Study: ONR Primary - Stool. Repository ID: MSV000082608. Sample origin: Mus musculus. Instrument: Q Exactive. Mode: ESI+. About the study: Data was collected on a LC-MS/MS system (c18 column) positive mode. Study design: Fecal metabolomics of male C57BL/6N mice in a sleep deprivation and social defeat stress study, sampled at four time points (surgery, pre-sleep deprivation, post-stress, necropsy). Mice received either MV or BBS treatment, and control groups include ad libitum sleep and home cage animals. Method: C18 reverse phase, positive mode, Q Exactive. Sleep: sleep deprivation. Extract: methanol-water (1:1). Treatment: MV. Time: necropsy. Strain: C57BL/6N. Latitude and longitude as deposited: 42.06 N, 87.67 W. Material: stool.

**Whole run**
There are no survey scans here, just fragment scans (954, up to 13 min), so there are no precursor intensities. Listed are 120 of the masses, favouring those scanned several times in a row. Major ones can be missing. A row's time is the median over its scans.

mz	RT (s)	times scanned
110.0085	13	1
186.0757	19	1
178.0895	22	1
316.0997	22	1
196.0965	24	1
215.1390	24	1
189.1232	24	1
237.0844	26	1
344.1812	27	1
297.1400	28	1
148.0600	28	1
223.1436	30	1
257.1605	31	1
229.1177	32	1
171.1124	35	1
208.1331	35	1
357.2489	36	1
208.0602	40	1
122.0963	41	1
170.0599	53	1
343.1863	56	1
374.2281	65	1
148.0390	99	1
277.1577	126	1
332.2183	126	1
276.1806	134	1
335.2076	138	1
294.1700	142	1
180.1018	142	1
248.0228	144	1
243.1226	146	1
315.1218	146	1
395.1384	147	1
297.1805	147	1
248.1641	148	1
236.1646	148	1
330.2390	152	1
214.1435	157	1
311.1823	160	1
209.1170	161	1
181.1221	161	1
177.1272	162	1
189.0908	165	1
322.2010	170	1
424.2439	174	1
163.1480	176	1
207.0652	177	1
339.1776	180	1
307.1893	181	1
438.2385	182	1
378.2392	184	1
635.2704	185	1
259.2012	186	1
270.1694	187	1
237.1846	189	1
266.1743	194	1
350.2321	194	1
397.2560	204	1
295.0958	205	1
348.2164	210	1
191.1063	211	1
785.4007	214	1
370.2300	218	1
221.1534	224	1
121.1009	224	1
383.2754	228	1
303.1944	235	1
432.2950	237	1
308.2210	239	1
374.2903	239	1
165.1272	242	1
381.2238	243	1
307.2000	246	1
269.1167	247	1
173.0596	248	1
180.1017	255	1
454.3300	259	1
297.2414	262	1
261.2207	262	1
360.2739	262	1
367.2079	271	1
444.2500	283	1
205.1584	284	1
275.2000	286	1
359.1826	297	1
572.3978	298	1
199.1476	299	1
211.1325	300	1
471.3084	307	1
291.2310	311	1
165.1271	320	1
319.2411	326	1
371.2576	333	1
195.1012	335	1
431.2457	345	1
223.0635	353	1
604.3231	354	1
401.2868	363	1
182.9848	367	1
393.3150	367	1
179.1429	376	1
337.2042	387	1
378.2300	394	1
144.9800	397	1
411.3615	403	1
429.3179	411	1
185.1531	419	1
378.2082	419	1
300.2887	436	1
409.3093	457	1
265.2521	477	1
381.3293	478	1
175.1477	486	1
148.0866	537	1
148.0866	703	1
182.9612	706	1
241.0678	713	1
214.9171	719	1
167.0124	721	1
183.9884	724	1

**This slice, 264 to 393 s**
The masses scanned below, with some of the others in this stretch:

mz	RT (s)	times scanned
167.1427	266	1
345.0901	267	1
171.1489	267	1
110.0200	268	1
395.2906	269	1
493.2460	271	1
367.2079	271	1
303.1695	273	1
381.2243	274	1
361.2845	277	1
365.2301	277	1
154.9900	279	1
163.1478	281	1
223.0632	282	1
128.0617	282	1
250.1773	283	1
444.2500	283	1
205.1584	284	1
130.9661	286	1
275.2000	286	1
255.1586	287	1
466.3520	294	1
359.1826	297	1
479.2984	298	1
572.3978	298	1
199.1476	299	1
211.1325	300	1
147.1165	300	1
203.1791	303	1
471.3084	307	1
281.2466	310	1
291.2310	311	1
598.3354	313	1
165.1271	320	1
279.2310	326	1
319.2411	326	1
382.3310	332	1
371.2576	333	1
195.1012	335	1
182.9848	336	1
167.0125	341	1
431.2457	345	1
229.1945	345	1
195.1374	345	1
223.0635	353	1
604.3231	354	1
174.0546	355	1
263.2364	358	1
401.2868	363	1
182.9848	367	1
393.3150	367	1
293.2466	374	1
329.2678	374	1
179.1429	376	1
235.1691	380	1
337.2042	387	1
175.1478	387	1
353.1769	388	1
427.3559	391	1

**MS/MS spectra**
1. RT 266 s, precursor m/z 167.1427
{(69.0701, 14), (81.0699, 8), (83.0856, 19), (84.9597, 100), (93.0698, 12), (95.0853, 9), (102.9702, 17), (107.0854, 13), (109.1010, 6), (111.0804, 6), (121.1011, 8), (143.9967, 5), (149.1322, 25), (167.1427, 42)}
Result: Precursor loses H2O to 149.1322. Assigned product ions: 149.1322 C11H17+, 83.0856 C6H11+, 69.0701 C5H9+. The ion is C11H19O+.

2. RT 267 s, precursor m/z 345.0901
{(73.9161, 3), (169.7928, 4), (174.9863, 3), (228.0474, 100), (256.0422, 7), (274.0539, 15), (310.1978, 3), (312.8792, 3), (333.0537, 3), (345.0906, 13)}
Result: Likely formula C17H16N2O4S ([M+H]+, ion C17H17N2O4S+). This scan alone may not settle the call. (p = 0.75)

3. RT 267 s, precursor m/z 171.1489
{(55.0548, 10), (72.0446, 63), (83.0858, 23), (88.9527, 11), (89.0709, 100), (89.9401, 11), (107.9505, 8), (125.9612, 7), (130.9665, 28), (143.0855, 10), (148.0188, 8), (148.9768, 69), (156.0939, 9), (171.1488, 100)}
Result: Fragment formulas: 89.0709 C3H9N2O+, 83.0858 C6H11+, 72.0446 C3H6NO+, 55.0548 C4H7+. Tentatively 3-Cyclohexyl-1,1-dimethylurea, CN(C)C(=O)NC1CCCCC1 (C9H18N2O, [M+H]+). (p = 0.59).
Chance of each structure for C9H18N2O [M+H]+: 3-Cyclohexyl-1,1-dimethylurea, CN(C)C(=O)NC1CCCCC1, p=0.59 | not listed, p=0.41

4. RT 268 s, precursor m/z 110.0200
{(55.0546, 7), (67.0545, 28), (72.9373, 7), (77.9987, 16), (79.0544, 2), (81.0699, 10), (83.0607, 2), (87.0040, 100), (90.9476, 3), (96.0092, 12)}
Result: No confident formula. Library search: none.

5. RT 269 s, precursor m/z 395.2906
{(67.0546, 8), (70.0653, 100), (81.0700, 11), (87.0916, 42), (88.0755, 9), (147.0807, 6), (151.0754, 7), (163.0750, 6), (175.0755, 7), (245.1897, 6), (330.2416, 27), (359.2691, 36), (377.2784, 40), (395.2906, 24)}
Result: Precursor loses 2 H2O to 359.2691. Fragment formulas: 377.2784 C22H37N2O3+, 87.0916 C4H11N2+, 70.0653 C4H8N+. Likely formula C22H38N2O4 ([M+H]+, ion C22H39N2O4+). (p = 0.82)

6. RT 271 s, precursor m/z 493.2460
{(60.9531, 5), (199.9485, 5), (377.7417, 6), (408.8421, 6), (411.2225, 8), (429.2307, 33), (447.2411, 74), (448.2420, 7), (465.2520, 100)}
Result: Precursor loses CO to 465.2520, CH2O2 to 447.2411, CH2O2 + H2O to 429.2307. Formula candidates: C24H37N4O5S+, score 0.15. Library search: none.

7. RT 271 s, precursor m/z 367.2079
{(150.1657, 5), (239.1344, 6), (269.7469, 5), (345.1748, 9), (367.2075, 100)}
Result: Best ion formula, uncertain: C18H32NaO6+. This scan alone may not settle the call.

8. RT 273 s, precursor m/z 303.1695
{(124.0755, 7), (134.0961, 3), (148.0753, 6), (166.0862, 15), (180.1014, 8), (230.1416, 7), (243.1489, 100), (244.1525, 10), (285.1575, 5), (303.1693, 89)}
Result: Precursor loses C2H4O2 to 243.1489. Assigned product ions: 243.1489 C15H19N2O+, 180.1014 C10H14NO2+, 166.0862 C9H12NO2+, 148.0753 C9H10NO+, 124.0755 C7H10NO+. Tentatively CCC1=C(C)C(=O)NC1=Cc1[nH]c(C)c(CCC(=O)O)c1C or a related isomer (C17H22N2O3, [M+H]+). (p = 0.52). Likely class: Tetrapyrroles and derivatives.
Chance of each structure for C17H22N2O3 [M+H]+: CCC1=C(C)C(=O)NC1=Cc1[nH]c(C)c(CCC(=O)O)c1C, p=0.29 | CCC1=C(CC)C(=Cc2[nH]cc(CCC(=O)O)c2C)NC1=O, p=0.05 | CCC1=C(C)C(=O)NC1=Cc1cc(C)c(CCCC(=O)O)[nH]1, p=0.04 | not listed, p=0.62

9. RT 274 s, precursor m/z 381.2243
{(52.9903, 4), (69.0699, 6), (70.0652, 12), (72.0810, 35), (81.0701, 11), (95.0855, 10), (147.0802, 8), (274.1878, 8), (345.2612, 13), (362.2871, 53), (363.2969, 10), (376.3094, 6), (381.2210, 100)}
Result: Small ions: 95.0855 C7H11+, 81.0701 C6H9+, 72.0810 C4H10N+, 70.0652 C4H8N+, 69.0699 C5H9+. Often a marker: 70.0652 (proline immonium); isomers are possible. No confident formula. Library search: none.

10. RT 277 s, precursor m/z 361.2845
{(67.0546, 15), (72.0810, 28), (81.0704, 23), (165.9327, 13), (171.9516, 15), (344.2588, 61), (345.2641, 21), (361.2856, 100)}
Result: Precursor loses NH3 to 344.2588. The ion is C22H37N2O2+. This scan alone may not settle the call. (p = 0.97)

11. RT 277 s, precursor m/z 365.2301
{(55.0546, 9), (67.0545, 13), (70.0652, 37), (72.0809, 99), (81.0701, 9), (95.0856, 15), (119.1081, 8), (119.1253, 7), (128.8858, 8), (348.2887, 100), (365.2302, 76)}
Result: Small ions: 95.0856 C7H11+, 81.0701 C6H9+, 72.0809 C4H10N+, 70.0652 C4H8N+, 67.0545 C5H7+. Often a marker: 70.0652 (proline immonium); isomers are possible. No confident formula. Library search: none.

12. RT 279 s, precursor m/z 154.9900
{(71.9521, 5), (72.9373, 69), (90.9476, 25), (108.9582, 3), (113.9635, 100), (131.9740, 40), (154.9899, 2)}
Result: Reads as inorganic or metal-containing ion. (p = 0.80)

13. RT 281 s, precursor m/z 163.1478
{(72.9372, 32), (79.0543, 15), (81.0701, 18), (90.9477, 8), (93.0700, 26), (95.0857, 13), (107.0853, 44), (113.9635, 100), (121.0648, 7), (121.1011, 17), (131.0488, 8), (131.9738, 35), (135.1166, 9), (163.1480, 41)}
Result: Precursor loses C3H6 to 121.1011, C4H8 to 107.0853, C5H8 to 95.0857. The ion is C12H19+. This scan alone may not settle the call.

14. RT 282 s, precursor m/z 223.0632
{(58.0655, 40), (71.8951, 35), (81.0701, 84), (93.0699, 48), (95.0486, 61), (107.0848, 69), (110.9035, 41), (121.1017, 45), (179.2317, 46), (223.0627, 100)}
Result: Reads as inorganic or metal-containing ion. This scan alone may not settle the call. (p = 0.78)

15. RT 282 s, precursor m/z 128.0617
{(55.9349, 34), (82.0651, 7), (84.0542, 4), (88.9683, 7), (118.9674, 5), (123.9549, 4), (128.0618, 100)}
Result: Reads as inorganic or metal-containing ion. (p = 0.80)

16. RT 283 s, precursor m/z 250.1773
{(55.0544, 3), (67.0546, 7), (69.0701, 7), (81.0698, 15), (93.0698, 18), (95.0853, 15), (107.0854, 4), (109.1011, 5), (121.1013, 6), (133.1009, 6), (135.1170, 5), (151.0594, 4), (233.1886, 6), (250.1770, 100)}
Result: Likely formula C13H25NO2 ([M+Na]+, ion C13H25NNaO2+). This ion alone may not settle the call. (p = 0.80)

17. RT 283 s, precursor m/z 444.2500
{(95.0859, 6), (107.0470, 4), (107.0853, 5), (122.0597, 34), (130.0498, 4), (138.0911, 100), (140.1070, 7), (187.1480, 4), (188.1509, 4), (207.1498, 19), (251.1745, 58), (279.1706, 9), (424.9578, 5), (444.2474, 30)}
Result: Small ions: 140.1070 C8H14NO+, 138.0911 C8H12NO+, 107.0853 C8H11+, 95.0859 C7H11+. No confident formula. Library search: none.

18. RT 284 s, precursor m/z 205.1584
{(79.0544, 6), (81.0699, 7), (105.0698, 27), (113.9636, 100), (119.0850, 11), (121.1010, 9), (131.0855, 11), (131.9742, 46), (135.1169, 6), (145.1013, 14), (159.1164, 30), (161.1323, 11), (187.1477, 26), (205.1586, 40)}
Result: Precursor loses H2O to 187.1477, C2H6O to 159.1164. Assigned ions: 187.1477 C14H19+, 159.1164 C12H15+, 145.1013 C11H13+, 131.0855 C10H11+, 119.0850 C9H11+, 105.0698 C8H9+. The ion is C14H21O+.

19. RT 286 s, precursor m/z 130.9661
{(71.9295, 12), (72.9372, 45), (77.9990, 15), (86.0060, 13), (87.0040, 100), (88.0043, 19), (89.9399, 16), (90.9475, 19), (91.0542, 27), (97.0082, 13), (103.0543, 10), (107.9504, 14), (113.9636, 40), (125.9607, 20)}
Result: Reads as inorganic or metal-containing ion. (p = 0.80)

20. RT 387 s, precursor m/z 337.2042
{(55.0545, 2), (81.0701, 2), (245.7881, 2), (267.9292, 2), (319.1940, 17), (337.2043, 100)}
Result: Precursor loses H2O to 319.1940. Small ions: 81.0701 C6H9+, 55.0545 C4H7+. Formula candidates: C19H30ClN2O+, score 0.14. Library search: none.

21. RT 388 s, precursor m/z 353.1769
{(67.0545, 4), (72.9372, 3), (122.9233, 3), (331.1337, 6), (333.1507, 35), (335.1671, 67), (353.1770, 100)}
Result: Precursor loses H2O to 335.1671. The ion is C20H22FN4O+. This scan alone may not settle the call. (p = 0.91)

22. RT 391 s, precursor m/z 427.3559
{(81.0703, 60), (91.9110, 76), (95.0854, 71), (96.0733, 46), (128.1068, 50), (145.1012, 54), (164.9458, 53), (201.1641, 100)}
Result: Best ion formula, uncertain: C29H47O2+. (p = 0.84).
Chance of each structure for C29H46O2 [M+H]+: CCC(C=CC(C)C1CCC2C3=CC4OC45CC(O)CCC5(C)C3CCC21C)C(C)C, p=0.09 | Stigmast-22-ene-3,6-dione, CCC(C=CC(C)C1CCC2C3CC(=O)C4CC(=O)CCC4(C)C3CCC12C)C(C)C, p=0.04 | not listed, p=0.87

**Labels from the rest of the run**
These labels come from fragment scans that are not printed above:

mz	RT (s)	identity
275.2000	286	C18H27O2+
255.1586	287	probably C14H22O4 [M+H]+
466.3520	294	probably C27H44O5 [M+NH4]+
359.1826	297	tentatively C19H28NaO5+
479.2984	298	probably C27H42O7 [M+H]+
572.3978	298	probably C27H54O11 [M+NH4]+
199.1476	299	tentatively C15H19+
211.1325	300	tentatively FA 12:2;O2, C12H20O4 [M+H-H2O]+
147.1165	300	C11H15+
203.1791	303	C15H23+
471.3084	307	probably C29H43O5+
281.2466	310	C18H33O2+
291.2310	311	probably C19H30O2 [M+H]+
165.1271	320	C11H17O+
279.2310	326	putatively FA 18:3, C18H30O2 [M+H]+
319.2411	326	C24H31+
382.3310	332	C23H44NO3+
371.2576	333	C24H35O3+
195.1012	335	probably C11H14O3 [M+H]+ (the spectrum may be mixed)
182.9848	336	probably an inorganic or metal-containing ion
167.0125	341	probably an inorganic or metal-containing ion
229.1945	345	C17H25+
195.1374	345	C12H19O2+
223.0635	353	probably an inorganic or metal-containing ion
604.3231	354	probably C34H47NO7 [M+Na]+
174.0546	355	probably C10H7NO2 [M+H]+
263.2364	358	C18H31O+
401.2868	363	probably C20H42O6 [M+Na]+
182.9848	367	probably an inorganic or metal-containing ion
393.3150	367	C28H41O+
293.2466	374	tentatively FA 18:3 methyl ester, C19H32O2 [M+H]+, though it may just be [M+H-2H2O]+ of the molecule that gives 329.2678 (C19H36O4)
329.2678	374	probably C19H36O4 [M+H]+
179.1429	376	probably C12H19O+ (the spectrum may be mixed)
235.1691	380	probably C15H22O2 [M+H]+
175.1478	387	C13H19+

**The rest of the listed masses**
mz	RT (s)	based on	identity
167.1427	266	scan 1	probably C11H19O+
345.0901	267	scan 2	probably C17H16N2O4S [M+H]+
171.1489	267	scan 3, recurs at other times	tentatively 3-Cyclohexyl-1,1-dimethylurea, C9H18N2O [M+H]+ (perhaps background, or a peak's tail)
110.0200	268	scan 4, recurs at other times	not assigned (perhaps background, or a peak's tail)
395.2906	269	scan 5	probably C22H38N2O4 [M+H]+
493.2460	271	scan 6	not assigned
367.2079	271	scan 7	tentatively C18H32NaO6+
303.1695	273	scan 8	tentatively CCC1=C(C)C(=O)NC1=Cc1[nH]c(C)c(CCC(=O)O)c1C or an isomer, C17H22N2O3 [M+H]+
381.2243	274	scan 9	not assigned
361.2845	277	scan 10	probably C22H37N2O2+
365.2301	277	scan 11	not assigned
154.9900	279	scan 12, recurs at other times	probably an inorganic or metal-containing ion (perhaps background, or a peak's tail)
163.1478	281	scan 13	probably C12H19+
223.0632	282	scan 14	probably an inorganic or metal-containing ion
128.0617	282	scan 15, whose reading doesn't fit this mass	not assigned
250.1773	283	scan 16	probably C13H25NO2 [M+Na]+
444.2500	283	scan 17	not assigned
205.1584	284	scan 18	probably C14H21O+
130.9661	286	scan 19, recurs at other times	probably an inorganic or metal-containing ion (perhaps background, or a peak's tail)
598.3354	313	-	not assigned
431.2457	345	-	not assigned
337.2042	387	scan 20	not assigned
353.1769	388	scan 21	probably C20H22FN4O+
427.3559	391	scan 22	tentatively C29H47O2+